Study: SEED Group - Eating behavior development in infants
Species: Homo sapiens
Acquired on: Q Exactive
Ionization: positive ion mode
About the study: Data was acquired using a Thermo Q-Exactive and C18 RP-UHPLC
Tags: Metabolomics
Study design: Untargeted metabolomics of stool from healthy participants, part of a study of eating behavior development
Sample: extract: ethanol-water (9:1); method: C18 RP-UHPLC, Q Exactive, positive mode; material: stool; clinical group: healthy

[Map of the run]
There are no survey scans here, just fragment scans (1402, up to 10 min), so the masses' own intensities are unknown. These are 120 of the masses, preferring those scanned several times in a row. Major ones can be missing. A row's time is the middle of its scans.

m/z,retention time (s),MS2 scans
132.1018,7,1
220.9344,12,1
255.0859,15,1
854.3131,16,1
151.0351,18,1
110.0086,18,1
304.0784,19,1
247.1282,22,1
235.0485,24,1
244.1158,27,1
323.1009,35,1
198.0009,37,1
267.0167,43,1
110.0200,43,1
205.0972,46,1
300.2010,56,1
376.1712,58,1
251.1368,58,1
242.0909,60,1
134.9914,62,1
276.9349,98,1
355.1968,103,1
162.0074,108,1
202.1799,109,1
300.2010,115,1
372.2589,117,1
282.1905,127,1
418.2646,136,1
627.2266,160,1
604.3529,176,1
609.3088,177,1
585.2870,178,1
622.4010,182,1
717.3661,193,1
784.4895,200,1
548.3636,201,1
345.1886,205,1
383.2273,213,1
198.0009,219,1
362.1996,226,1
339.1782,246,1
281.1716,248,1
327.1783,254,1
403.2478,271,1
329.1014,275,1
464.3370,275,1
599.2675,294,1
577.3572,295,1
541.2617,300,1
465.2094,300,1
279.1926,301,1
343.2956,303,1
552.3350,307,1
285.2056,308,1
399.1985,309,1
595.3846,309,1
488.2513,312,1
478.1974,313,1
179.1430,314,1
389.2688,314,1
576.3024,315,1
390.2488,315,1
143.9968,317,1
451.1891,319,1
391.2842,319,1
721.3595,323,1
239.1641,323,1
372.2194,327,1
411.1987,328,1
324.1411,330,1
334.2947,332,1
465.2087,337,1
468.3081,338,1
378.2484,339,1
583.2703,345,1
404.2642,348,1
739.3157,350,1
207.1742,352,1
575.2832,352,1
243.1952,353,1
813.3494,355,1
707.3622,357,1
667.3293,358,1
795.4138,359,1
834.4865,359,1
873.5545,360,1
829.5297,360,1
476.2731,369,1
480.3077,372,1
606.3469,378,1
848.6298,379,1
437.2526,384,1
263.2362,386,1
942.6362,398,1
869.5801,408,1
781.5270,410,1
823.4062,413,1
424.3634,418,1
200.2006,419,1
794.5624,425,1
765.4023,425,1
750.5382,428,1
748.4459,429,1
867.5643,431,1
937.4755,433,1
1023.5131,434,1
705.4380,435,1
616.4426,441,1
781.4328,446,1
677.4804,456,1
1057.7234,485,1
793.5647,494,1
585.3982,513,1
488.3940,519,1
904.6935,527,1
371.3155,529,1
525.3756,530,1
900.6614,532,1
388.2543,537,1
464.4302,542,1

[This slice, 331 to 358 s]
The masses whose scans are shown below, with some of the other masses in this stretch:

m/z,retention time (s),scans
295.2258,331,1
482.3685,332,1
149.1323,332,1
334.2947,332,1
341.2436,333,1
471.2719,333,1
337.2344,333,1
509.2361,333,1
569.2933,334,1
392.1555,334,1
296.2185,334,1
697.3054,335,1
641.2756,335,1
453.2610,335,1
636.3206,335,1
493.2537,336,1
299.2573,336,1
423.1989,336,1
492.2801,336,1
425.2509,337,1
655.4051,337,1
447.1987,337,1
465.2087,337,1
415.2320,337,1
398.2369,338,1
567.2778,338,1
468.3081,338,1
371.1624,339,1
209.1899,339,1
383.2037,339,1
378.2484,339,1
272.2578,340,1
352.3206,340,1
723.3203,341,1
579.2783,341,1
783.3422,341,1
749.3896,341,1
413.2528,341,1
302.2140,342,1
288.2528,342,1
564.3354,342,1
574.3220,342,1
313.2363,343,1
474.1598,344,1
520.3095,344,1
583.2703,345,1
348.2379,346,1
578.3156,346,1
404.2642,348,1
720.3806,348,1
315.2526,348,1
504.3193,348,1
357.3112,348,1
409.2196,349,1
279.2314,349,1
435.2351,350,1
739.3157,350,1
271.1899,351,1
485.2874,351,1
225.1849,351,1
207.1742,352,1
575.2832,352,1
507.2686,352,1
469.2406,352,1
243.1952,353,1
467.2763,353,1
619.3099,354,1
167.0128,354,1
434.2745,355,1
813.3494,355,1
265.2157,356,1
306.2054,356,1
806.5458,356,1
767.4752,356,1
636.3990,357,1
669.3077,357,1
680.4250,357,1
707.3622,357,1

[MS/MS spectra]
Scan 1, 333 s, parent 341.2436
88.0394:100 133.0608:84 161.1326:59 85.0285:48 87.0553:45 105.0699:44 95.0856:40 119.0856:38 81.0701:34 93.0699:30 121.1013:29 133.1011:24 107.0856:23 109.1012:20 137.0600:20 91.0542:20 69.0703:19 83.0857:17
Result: Probably FA 14:1 amide of asparagine, C18H32N2O4, as [M+H]+.
Peak formulas, by exact mass:
  69.0703 = C5H9+
  81.0701 = C6H9+
  83.0857 = C6H11+
  85.0285 = C4H5O2+
  87.0553 = C3H7N2O+
  88.0394 = C3H6NO2+
  91.0542 = C7H7+
  93.0699 = C7H9+
  95.0856 = C7H11+
  105.0699 = C8H9+
  107.0856 = C8H11+
  109.1012 = C8H13+
  119.0856 = C9H11+
  121.1013 = C9H13+
  133.0608 = C4H9N2O3+
  137.0600 = C8H9O2+
  161.1326 = C12H17+

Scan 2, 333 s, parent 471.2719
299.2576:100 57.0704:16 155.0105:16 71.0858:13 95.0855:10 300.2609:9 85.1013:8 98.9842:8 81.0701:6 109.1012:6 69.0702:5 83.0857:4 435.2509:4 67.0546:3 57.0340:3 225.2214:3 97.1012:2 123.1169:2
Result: Lipid LPG 15:0 (C21H43O9P, [M+H]+); chains and positions are not fixed.
Peak formulas, by exact mass:
  57.0704 = C4H9+
  69.0702 = C5H9+
  71.0858 = C5H11+
  81.0701 = C6H9+
  85.1013 = C6H13+
  95.0855 = C7H11+
  98.9842 = H4O4P+
  109.1012 = C8H13+
  155.0105 = C3H8O5P+
  299.2576 = C18H35O3+

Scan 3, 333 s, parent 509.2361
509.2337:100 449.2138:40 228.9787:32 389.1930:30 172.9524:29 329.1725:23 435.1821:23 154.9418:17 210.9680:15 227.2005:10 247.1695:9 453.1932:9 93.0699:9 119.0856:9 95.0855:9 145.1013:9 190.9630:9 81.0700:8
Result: Ion C24H38NaO10+, likely [M+Na]+ of C24H38O10; structure open.
Peak formulas, by exact mass:
  81.0700 = C6H9+
  93.0699 = C7H9+
  95.0855 = C7H11+
  119.0856 = C9H11+
  145.1013 = C11H13+
  227.2005 = C14H27O2+
  247.1695 = C16H23O2+
  329.1725 = C18H26NaO4+
  389.1930 = C20H30NaO6+
  449.2138 = C22H34NaO8+
  509.2337 = precursor

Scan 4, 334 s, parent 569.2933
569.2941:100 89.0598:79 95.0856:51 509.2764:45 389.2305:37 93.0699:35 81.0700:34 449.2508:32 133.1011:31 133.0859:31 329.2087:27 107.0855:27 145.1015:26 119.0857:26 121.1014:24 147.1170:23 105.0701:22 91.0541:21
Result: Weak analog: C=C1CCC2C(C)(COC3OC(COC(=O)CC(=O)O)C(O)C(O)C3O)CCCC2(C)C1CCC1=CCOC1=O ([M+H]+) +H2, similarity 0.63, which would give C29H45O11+. Candidate ion formulas, none certain: C27H46NaO11+, score 0.22. Losses from the precursor: C6H12O6 to 389.2305. By mass alone: 147.1170 C11H15+, 145.1015 C11H13+, 121.1014 C9H13+, 119.0857 C9H11+, 107.0855 C8H11+, 105.0701 C8H9+, 95.0856 C7H11+, 93.0699 C7H9+, 91.0541 C7H7+, 89.0598 C4H9O2+, 81.0700 C6H9+.

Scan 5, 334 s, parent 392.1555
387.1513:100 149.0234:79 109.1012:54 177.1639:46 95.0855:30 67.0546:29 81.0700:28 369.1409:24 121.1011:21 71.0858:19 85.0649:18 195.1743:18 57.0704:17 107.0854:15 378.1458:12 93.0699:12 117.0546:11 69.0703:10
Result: By mass alone: 121.1011 C9H13+, 117.0546 C5H9O3+, 109.1012 C8H13+, 107.0854 C8H11+, 95.0855 C7H11+, 93.0699 C7H9+, 85.0649 C5H9O+, 81.0700 C6H9+, 71.0858 C5H11+, 69.0703 C5H9+, 67.0546 C5H7+, 57.0704 C4H9+.

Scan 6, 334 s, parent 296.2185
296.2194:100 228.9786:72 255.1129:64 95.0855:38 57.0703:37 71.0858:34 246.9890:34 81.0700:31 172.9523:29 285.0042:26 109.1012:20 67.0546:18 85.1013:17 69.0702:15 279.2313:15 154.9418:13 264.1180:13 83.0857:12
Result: Tentative composition C15H31NNaO3+. Another ion of the same compound would help confirm this.
Peak formulas, by exact mass:
  57.0703 = C4H9+
  67.0546 = C5H7+
  69.0702 = C5H9+
  71.0858 = C5H11+
  81.0700 = C6H9+
  83.0857 = C6H11+
  85.1013 = C6H13+
  95.0855 = C7H11+
  109.1012 = C8H13+
  296.2194 = precursor

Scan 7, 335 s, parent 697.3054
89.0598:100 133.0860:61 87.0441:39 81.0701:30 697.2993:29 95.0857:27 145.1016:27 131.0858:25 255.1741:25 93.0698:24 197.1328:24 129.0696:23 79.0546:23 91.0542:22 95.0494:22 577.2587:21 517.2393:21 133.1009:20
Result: By mass alone: 145.1016 C11H13+, 131.0858 C10H11+, 129.0696 C10H9+, 95.0857 C7H11+, 95.0494 C6H7O+, 93.0698 C7H9+, 91.0542 C7H7+, 89.0598 C4H9O2+, 87.0441 C4H7O2+, 81.0701 C6H9+, 79.0546 C6H7+.

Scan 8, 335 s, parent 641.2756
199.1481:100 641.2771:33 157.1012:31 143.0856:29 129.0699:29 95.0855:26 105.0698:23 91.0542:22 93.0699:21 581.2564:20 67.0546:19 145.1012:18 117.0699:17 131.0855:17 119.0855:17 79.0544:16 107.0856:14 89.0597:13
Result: Candidate ion formulas, none certain: C26H45N2O16+, score 0.50. Losses from the precursor: C2H4O2 to 581.2564. By mass alone: 157.1012 C12H13+, 145.1012 C11H13+, 143.0856 C11H11+, 131.0855 C10H11+, 129.0699 C10H9+, 119.0855 C9H11+, 117.0699 C9H9+, 107.0856 C8H11+, 105.0698 C8H9+, 95.0855 C7H11+, 93.0699 C7H9+, 91.0542 C7H7+, 89.0597 C4H9O2+, 79.0544 C6H7+, 67.0546 C5H7+.

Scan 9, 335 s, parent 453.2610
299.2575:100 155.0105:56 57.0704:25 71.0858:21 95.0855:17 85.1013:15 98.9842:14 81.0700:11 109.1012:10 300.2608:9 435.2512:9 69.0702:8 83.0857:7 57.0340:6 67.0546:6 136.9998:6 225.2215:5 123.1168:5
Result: Comes out with scan 2, and together they fit one molecule, C21H43O9P, as [M+H]+ there and [M+H-H2O]+ here. The ion is then C21H42O8P+.
Peak formulas, by exact mass:
  57.0340 = C3H5O+
  57.0704 = C4H9+
  67.0546 = C5H7+
  69.0702 = C5H9+
  71.0858 = C5H11+
  81.0700 = C6H9+
  83.0857 = C6H11+
  85.1013 = C6H13+
  95.0855 = C7H11+
  98.9842 = H4O4P+
  109.1012 = C8H13+
  123.1168 = C9H15+
  136.9998 = C3H6O4P+
  155.0105 = C3H8O5P+
  225.2215 = C15H29O+
  299.2575 = C18H35O3+
  435.2512 = C21H40O7P+

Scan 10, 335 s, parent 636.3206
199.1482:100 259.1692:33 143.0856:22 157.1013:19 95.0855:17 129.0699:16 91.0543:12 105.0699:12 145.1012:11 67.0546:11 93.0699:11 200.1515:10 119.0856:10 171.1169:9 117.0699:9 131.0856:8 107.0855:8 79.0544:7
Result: By mass alone: 171.1169 C13H15+, 157.1013 C12H13+, 145.1012 C11H13+, 143.0856 C11H11+, 131.0856 C10H11+, 129.0699 C10H9+, 119.0856 C9H11+, 117.0699 C9H9+, 107.0855 C8H11+, 105.0699 C8H9+, 95.0855 C7H11+, 93.0699 C7H9+, 91.0543 C7H7+, 79.0544 C6H7+, 67.0546 C5H7+.

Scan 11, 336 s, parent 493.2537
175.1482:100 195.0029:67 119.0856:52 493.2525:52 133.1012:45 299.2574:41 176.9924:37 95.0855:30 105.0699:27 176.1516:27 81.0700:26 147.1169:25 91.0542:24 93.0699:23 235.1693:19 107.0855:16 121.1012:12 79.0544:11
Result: Elutes with scan 2, and the two masses fit one molecule, C21H43O9P, as [M+H]+ there and [M+Na]+ here. Probably LPG 15:0, C21H43O9P, as [M+Na]+. This scan alone may not settle the call.
Peak formulas, by exact mass:
  79.0544 = C6H7+
  81.0700 = C6H9+
  91.0542 = C7H7+
  93.0699 = C7H9+
  95.0855 = C7H11+
  105.0699 = C8H9+
  107.0855 = C8H11+
  119.0856 = C9H11+
  121.1012 = C9H13+
  147.1169 = C11H15+
  175.1482 = C13H19+
  176.9924 = C3H7NaO5P+
  195.0029 = C3H9NaO6P+
  235.1693 = C15H23O2+
  299.2574 = C18H35O3+
  493.2525 = precursor

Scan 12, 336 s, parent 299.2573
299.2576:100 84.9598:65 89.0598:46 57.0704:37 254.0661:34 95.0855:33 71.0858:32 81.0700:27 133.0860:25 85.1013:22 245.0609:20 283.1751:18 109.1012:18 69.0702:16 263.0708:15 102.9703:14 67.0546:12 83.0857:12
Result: Tentative composition C18H35O3+.
Peak formulas, by exact mass:
  57.0704 = C4H9+
  67.0546 = C5H7+
  69.0702 = C5H9+
  71.0858 = C5H11+
  81.0700 = C6H9+
  83.0857 = C6H11+
  85.1013 = C6H13+
  95.0855 = C7H11+
  109.1012 = C8H13+
  299.2576 = precursor

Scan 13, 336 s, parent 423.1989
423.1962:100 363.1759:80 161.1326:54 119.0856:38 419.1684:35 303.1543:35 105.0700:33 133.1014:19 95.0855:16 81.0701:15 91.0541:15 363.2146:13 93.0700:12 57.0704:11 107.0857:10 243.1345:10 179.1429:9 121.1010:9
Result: Candidate ion formulas, none certain: C20H32NaO8+, score 0.13. Losses from the precursor: C6H12O6 to 243.1345. By mass alone: 161.1326 C12H17+, 121.1010 C9H13+, 119.0856 C9H11+, 107.0857 C8H11+, 105.0700 C8H9+, 95.0855 C7H11+, 93.0700 C7H9+, 91.0541 C7H7+, 81.0701 C6H9+, 57.0704 C4H9+.

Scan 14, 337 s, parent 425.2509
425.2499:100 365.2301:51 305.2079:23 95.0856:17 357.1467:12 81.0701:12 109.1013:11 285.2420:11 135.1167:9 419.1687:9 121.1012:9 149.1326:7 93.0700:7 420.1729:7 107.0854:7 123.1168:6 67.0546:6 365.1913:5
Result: Ion C21H38NaO7+, likely [M+Na]+ of C21H38O7; structure open.
Peak formulas, by exact mass:
  67.0546 = C5H7+
  81.0701 = C6H9+
  93.0700 = C7H9+
  95.0856 = C7H11+
  107.0854 = C8H11+
  109.1013 = C8H13+
  121.1012 = C9H13+
  123.1168 = C9H15+
  135.1167 = C10H15+
  149.1326 = C11H17+
  285.2420 = C17H33O3+
  305.2079 = C17H30NaO3+
  365.2301 = C19H34NaO5+
  425.2499 = precursor

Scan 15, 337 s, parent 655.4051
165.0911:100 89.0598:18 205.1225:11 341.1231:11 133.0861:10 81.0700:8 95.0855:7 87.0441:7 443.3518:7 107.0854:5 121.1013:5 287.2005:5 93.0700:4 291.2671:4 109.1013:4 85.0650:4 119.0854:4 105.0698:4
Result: Tentative composition C35H59O11+.
Structure candidates for C35H58O11 [M+H]+, most likely first:
  Cc1c(C)c2c(c(C)c1OC1OC(C(=O)O)C(O)C(O)C1O)CCC(C)(CCCC(C)CCCC(C)(O)CCC(O)C(C)(C)O)O2 (in silico), p=0.12
  Cc1c(C)c2c(c(C)c1O)CCC(C)(CCCC(C)CCCC(C)(O)CCC(O)C(C)(C)OC1OC(C(=O)O)C(O)C(O)C1O)O2 (in silico), p=0.04
  other, p=0.84
Peak formulas, by exact mass:
  81.0700 = C6H9+
  85.0650 = C5H9O+
  87.0441 = C4H7O2+
  89.0598 = C4H9O2+
  93.0700 = C7H9+
  95.0855 = C7H11+
  107.0854 = C8H11+
  109.1013 = C8H13+
  121.1013 = C9H13+
  165.0911 = C10H13O2+
  205.1225 = C13H17O2+
  287.2005 = C19H27O2+
  291.2671 = C20H35O+
  341.1231 = C16H21O8+
  443.3518 = C29H47O3+

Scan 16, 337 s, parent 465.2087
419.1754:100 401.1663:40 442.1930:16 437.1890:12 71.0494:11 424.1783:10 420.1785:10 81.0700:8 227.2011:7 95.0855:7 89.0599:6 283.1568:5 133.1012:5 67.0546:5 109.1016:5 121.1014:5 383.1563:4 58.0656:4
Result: By mass alone: 95.0855 C7H11+, 89.0599 C4H9O2+, 81.0700 C6H9+, 71.0494 C4H7O+, 67.0546 C5H7+.

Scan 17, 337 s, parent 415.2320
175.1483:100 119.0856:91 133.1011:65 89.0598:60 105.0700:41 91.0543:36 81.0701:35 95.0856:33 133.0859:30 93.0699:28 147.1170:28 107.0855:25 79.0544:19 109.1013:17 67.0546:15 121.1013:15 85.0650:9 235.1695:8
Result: Ion C21H35O8+, likely [M+H]+ of C21H34O8; structure open.
Structure candidates for C21H34O8 [M+H]+, most likely first:
  CC(=O)OC(C)C=CC1=C(C)CC(OC2OC(CO)C(O)C(O)C2O)CC1(C)C (in silico), p=0.11
  other, p=0.89
Peak formulas, by exact mass:
  67.0546 = C5H7+
  79.0544 = C6H7+
  81.0701 = C6H9+
  85.0650 = C5H9O+
  89.0598 = C4H9O2+
  91.0543 = C7H7+
  93.0699 = C7H9+
  95.0856 = C7H11+
  105.0700 = C8H9+
  107.0855 = C8H11+
  109.1013 = C8H13+
  119.0856 = C9H11+
  121.1013 = C9H13+
  147.1170 = C11H15+
  175.1483 = C13H19+
  235.1695 = C15H23O2+

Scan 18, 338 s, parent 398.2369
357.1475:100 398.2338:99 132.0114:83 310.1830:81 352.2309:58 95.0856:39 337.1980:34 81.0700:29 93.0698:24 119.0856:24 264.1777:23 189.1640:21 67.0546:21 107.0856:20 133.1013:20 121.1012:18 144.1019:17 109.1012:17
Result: Tentative composition C21H36NO4S+.
Peak formulas, by exact mass:
  67.0546 = C5H7+
  81.0700 = C6H9+
  93.0698 = C7H9+
  95.0856 = C7H11+
  107.0856 = C8H11+
  109.1012 = C8H13+
  119.0856 = C9H11+
  121.1012 = C9H13+
  132.0114 = C4H6NO2S+
  144.1019 = C7H14NO2+
  189.1640 = C14H21+
  264.1777 = C16H26NS+
  310.1830 = C17H28NO2S+
  352.2309 = C20H34NO2S+
  398.2338 = precursor

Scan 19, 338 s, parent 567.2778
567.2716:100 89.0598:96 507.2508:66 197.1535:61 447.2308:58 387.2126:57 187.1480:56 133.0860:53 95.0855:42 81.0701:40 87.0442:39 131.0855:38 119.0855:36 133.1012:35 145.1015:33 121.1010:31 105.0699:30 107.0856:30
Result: Losses from the precursor: C6H12O6 to 387.2126. By mass alone: 145.1015 C11H13+, 131.0855 C10H11+, 121.1010 C9H13+, 119.0855 C9H11+, 107.0856 C8H11+, 105.0699 C8H9+, 95.0855 C7H11+, 89.0598 C4H9O2+, 87.0442 C4H7O2+, 81.0701 C6H9+.

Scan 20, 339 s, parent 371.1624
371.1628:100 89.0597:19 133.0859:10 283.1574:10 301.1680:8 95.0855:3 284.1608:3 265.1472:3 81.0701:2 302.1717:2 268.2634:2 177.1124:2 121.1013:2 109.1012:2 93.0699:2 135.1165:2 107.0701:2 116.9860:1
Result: By mass alone: 135.1165 C10H15+, 121.1013 C9H13+, 109.1012 C8H13+, 107.0701 C4H11O3+, 95.0855 C7H11+, 93.0699 C7H9+, 89.0597 C4H9O2+, 81.0701 C6H9+.

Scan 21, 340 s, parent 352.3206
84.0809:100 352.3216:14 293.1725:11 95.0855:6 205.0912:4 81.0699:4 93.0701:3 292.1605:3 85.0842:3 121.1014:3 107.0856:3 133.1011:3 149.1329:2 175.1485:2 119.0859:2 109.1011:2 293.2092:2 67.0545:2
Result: Tentative composition C22H42NO2+.
Peak formulas, by exact mass:
  84.0809 = C5H10N+
  95.0855 = C7H11+
  352.3216 = precursor

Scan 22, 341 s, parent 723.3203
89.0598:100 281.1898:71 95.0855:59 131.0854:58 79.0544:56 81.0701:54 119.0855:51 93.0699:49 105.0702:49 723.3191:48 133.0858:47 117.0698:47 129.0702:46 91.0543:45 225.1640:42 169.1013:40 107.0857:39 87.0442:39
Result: Ion C34H52NaO15+, likely [M+Na]+ of C34H52O15; structure open. Another ion of the same compound would help confirm this.
Peak formulas, by exact mass:
  79.0544 = C6H7+
  81.0701 = C6H9+
  87.0442 = C4H7O2+
  89.0598 = C4H9O2+
  91.0543 = C7H7+
  93.0699 = C7H9+
  95.0855 = C7H11+
  105.0702 = C8H9+
  107.0857 = C8H11+
  117.0698 = C9H9+
  119.0855 = C9H11+
  129.0702 = C10H9+
  131.0854 = C10H11+
  169.1013 = C13H13+
  225.1640 = C17H21+
  281.1898 = C20H25O+
  723.3191 = precursor

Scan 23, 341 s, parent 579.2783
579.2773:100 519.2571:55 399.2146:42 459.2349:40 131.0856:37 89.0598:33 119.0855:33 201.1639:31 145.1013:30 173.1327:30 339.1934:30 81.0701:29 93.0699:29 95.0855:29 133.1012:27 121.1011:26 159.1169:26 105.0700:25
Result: Tentative composition C28H44NaO11+.
Peak formulas, by exact mass:
  81.0701 = C6H9+
  89.0598 = C4H9O2+
  93.0699 = C7H9+
  95.0855 = C7H11+
  105.0700 = C8H9+
  119.0855 = C9H11+
  121.1011 = C9H13+
  131.0856 = C10H11+
  145.1013 = C11H13+
  159.1169 = C12H15+
  173.1327 = C13H17+
  201.1639 = C15H21+
  339.1934 = C20H28NaO3+
  399.2146 = C22H32NaO5+
  459.2349 = C24H36NaO7+
  519.2571 = C26H40NaO9+
  579.2773 = precursor

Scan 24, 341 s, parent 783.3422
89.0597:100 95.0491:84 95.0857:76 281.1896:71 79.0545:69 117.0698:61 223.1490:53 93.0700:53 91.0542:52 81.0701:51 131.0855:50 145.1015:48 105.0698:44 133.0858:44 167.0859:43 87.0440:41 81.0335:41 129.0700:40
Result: By mass alone: 145.1015 C11H13+, 131.0855 C10H11+, 129.0700 C10H9+, 117.0698 C9H9+, 105.0698 C8H9+, 95.0857 C7H11+, 95.0491 C6H7O+, 93.0700 C7H9+, 91.0542 C7H7+, 89.0597 C4H9O2+, 87.0440 C4H7O2+, 81.0701 C6H9+, 81.0335 C5H5O+, 79.0545 C6H7+.

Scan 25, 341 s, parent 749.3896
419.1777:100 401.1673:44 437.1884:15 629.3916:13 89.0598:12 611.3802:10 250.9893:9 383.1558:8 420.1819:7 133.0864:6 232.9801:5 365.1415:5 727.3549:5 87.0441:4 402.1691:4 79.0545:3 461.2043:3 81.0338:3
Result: By mass alone: 89.0598 C4H9O2+.

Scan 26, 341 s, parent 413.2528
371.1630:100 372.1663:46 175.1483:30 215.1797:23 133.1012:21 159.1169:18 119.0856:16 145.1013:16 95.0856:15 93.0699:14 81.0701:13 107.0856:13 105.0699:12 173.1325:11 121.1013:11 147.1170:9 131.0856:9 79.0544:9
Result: Ion C22H37O7+, likely [M+H]+ of C22H36O7; structure open. This scan alone may not settle the call.
Peak formulas, by exact mass:
  79.0544 = C6H7+
  81.0701 = C6H9+
  93.0699 = C7H9+
  95.0856 = C7H11+
  105.0699 = C8H9+
  107.0856 = C8H11+
  119.0856 = C9H11+
  121.1013 = C9H13+
  131.0856 = C10H11+
  145.1013 = C11H13+
  147.1170 = C11H15+
  159.1169 = C12H15+
  173.1325 = C13H17+
  175.1483 = C13H19+
  215.1797 = C16H23+

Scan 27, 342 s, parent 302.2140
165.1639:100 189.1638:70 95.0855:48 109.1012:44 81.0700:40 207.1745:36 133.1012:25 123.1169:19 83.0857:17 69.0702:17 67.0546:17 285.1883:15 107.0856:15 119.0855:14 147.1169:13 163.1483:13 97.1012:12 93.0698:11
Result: Tentative composition C16H32NO2S+.
Peak formulas, by exact mass:
  67.0546 = C5H7+
  69.0702 = C5H9+
  81.0700 = C6H9+
  83.0857 = C6H11+
  93.0698 = C7H9+
  95.0855 = C7H11+
  97.1012 = C7H13+
  107.0856 = C8H11+
  109.1012 = C8H13+
  119.0855 = C9H11+
  123.1169 = C9H15+
  147.1169 = C11H15+
  163.1483 = C12H19+
  165.1639 = C12H21+
  189.1638 = C14H21+
  207.1745 = C14H23O+
  285.1883 = C16H29O2S+

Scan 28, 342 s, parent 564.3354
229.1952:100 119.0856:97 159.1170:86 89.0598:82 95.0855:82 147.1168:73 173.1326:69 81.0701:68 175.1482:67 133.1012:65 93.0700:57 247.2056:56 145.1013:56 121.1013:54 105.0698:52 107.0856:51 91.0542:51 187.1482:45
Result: Composition C25H51NNaO11+; not identified further. Another ion of the same compound would help confirm this.
Peak formulas, by exact mass:
  81.0701 = C6H9+
  89.0598 = C4H9O2+
  91.0542 = C7H7+
  93.0700 = C7H9+
  95.0855 = C7H11+
  105.0698 = C8H9+
  107.0856 = C8H11+
  119.0856 = C9H11+
  121.1013 = C9H13+
  145.1013 = C11H13+
  147.1168 = C11H15+
  159.1170 = C12H15+
  173.1326 = C13H17+
  175.1482 = C13H19+
  187.1482 = C14H19+
  229.1952 = C17H25+
  247.2056 = C17H27O+

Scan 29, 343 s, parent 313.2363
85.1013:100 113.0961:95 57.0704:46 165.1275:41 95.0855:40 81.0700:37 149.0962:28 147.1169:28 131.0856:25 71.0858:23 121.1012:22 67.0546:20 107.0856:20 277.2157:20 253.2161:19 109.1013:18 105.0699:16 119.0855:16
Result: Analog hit: FA 18:1;O2 | [M+H]+ | delta -2.0157 | -H2. Ion C18H33O4+, neutral C18H32O4. Treat the relationship as a lead only.
Peak formulas, by exact mass:
  57.0704 = C4H9+
  67.0546 = C5H7+
  71.0858 = C5H11+
  81.0700 = C6H9+
  85.1013 = C6H13+
  95.0855 = C7H11+
  105.0699 = C8H9+
  107.0856 = C8H11+
  109.1013 = C8H13+
  113.0961 = C7H13O+
  119.0855 = C9H11+
  121.1012 = C9H13+
  131.0856 = C10H11+
  147.1169 = C11H15+
  149.0962 = C10H13O+
  165.1275 = C11H17O+
  277.2157 = C18H29O2+

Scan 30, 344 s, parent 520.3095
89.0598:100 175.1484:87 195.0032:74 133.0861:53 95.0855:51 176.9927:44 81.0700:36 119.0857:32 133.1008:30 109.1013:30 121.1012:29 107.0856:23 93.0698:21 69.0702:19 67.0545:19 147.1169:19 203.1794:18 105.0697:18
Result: Composition C23H47NNaO10+; not identified further. Another ion of the same compound would help confirm this.
Peak formulas, by exact mass:
  67.0545 = C5H7+
  69.0702 = C5H9+
  81.0700 = C6H9+
  89.0598 = C4H9O2+
  93.0698 = C7H9+
  95.0855 = C7H11+
  105.0697 = C8H9+
  107.0856 = C8H11+
  109.1013 = C8H13+
  119.0857 = C9H11+
  121.1012 = C9H13+
  147.1169 = C11H15+
  175.1484 = C13H19+
  203.1794 = C15H23+

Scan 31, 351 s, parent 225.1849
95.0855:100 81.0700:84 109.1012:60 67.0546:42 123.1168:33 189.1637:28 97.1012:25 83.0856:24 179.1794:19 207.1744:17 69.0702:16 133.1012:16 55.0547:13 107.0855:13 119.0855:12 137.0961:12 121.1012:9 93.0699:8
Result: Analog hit: FA 18:2;O | [M+H-H2O]+ | delta -54.0470 | -C4H6. Ion formula C14H25O2+. The scaffold is a hypothesis.
Peak formulas, by exact mass:
  55.0547 = C4H7+
  67.0546 = C5H7+
  69.0702 = C5H9+
  81.0700 = C6H9+
  83.0856 = C6H11+
  93.0699 = C7H9+
  95.0855 = C7H11+
  97.1012 = C7H13+
  107.0855 = C8H11+
  109.1012 = C8H13+
  119.0855 = C9H11+
  121.1012 = C9H13+
  123.1168 = C9H15+
  137.0961 = C9H13O+
  189.1637 = C14H21+
  207.1744 = C14H23O+

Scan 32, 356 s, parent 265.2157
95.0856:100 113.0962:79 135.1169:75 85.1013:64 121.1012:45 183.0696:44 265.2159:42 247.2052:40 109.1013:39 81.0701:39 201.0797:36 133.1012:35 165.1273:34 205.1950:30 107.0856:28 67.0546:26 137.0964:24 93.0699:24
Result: Composition C17H29O2+; not identified further.
Peak formulas, by exact mass:
  67.0546 = C5H7+
  81.0701 = C6H9+
  85.1013 = C6H13+
  93.0699 = C7H9+
  95.0856 = C7H11+
  107.0856 = C8H11+
  109.1013 = C8H13+
  113.0962 = C7H13O+
  121.1012 = C9H13+
  135.1169 = C10H15+
  137.0964 = C9H13O+
  165.1273 = C11H17O+
  205.1950 = C15H25+
  247.2052 = C17H27O+
  265.2159 = precursor

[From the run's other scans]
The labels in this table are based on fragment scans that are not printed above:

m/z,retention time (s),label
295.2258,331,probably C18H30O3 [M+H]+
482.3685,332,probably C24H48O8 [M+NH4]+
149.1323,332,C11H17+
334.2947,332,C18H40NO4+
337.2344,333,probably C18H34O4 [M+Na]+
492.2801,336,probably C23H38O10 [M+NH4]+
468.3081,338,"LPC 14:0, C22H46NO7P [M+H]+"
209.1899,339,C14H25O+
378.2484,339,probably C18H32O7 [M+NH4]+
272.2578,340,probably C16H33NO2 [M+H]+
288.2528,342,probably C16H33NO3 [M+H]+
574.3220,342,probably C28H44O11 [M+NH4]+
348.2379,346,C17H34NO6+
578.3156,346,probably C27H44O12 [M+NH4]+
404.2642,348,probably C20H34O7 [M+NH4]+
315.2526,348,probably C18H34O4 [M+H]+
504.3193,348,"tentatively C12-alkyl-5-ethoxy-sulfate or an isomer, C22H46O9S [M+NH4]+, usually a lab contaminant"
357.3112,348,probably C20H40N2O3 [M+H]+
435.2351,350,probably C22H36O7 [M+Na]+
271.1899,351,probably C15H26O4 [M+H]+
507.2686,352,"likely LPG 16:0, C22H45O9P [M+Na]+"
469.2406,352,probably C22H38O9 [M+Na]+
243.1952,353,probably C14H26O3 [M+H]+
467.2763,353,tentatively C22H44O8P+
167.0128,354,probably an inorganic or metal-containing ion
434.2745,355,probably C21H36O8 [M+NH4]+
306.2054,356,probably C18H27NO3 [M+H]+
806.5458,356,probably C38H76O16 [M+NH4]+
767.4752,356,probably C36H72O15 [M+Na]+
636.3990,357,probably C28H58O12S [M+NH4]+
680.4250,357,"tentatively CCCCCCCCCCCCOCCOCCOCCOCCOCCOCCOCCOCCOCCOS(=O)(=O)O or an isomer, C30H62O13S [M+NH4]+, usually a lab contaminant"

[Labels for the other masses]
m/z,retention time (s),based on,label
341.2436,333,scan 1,"likely FA 14:1 amide of asparagine, C18H32N2O4 [M+H]+"
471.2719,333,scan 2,"LPG 15:0, C21H43O9P [M+H]+"
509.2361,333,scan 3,probably C24H38O10 [M+Na]+
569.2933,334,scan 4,unassigned
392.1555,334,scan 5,unassigned
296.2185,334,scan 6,tentatively C15H31NNaO3+
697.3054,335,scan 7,unassigned
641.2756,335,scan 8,unassigned
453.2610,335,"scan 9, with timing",probably [M+H-H2O]+ of the molecule that gives 471.2719 (LPG 15:0)
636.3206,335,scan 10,unassigned
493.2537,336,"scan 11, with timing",probably [M+Na]+ of the molecule that gives 471.2719 (LPG 15:0)
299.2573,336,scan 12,tentatively C18H35O3+
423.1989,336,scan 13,unassigned
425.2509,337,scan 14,probably C21H38O7 [M+Na]+
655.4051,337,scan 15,tentatively C35H59O11+
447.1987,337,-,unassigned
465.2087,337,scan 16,unassigned
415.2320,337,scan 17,probably C21H34O8 [M+H]+
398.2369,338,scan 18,tentatively C21H36NO4S+
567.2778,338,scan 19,unassigned
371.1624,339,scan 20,unassigned
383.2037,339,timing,probably [M+Na]+ of the molecule that gives 378.2484 (C18H32O7)
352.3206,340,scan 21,tentatively C22H42NO2+
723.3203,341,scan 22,probably C34H52O15 [M+Na]+
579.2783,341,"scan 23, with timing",probably [M+Na]+ of the molecule that gives 574.3220 (C28H44O11)
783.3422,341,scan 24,unassigned
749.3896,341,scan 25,unassigned
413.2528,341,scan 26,probably C22H36O7 [M+H]+
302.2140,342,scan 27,tentatively C16H32NO2S+
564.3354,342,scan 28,probably C25H51NNaO11+
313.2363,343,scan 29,probably C18H32O4 [M+H]+
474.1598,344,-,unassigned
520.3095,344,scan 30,probably C23H47NNaO10+
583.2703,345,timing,probably [M+Na]+ of the molecule that gives 578.3156 (C27H44O12)
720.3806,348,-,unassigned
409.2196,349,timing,probably [M+Na]+ of the molecule that gives 404.2642 (C20H34O7)
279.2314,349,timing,probably [M+H-2H2O]+ of the molecule that gives 315.2526 (C18H34O4)
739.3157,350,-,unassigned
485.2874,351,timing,probably [M+H]+ of the molecule that gives 507.2686 (likely LPG 16:0)
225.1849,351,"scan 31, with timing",probably [M+H-H2O]+ of the molecule that gives 243.1952 (C14H26O3)
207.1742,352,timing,probably [M+H-2H2O]+ of the molecule that gives 243.1952 (C14H26O3)
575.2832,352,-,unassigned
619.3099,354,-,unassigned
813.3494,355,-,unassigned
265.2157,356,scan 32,C17H29O2+
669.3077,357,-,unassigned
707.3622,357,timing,"probably [M+2Na-H]+ of the molecule that gives 680.4250 (C30H62O13S), usually a lab contaminant"

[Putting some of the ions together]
- At 333 s, 3 masses probably come from one molecule, LPG 15:0 (C21H43O9P): 471.2719 [M+H]+, 493.2537 [M+Na]+ and 453.2610 [M+H-H2O]+.
- At 339 s, 2 masses probably come from one molecule, C18H32O7: 378.2484 [M+NH4]+ and 383.2037 [M+Na]+.
- At 342 s, 2 masses probably come from one molecule, C28H44O11: 574.3220 [M+NH4]+ and 579.2783 [M+Na]+.
- At 346 s, 2 masses probably come from one molecule, C27H44O12: 578.3156 [M+NH4]+ and 583.2703 [M+Na]+.
- At 348 s, 2 masses probably come from one molecule, C20H34O7: 404.2642 [M+NH4]+ and 409.2196 [M+Na]+.
- At 348 s, 2 masses probably come from one molecule, C18H34O4: 315.2526 [M+H]+ and 279.2314 [M+H-2H2O]+.
- At 352 s, 2 masses probably come from one molecule, likely LPG 16:0 (C22H45O9P): 507.2686 [M+Na]+ and 485.2874 [M+H]+.
- At 353 s, 3 masses probably come from one molecule, C14H26O3: 243.1952 [M+H]+, 225.1849 [M+H-H2O]+ and 207.1742 [M+H-2H2O]+.
- At 357 s, 2 masses probably come from one molecule, tentatively CCCCCCCCCCCCOCCOCCOCCOCCOCCOCCOCCOCCOCCOS(=O)(=O)O or an isomer (C30H62O13S), usually a lab contaminant: 680.4250 [M+NH4]+ and 707.3622 [M+2Na-H]+.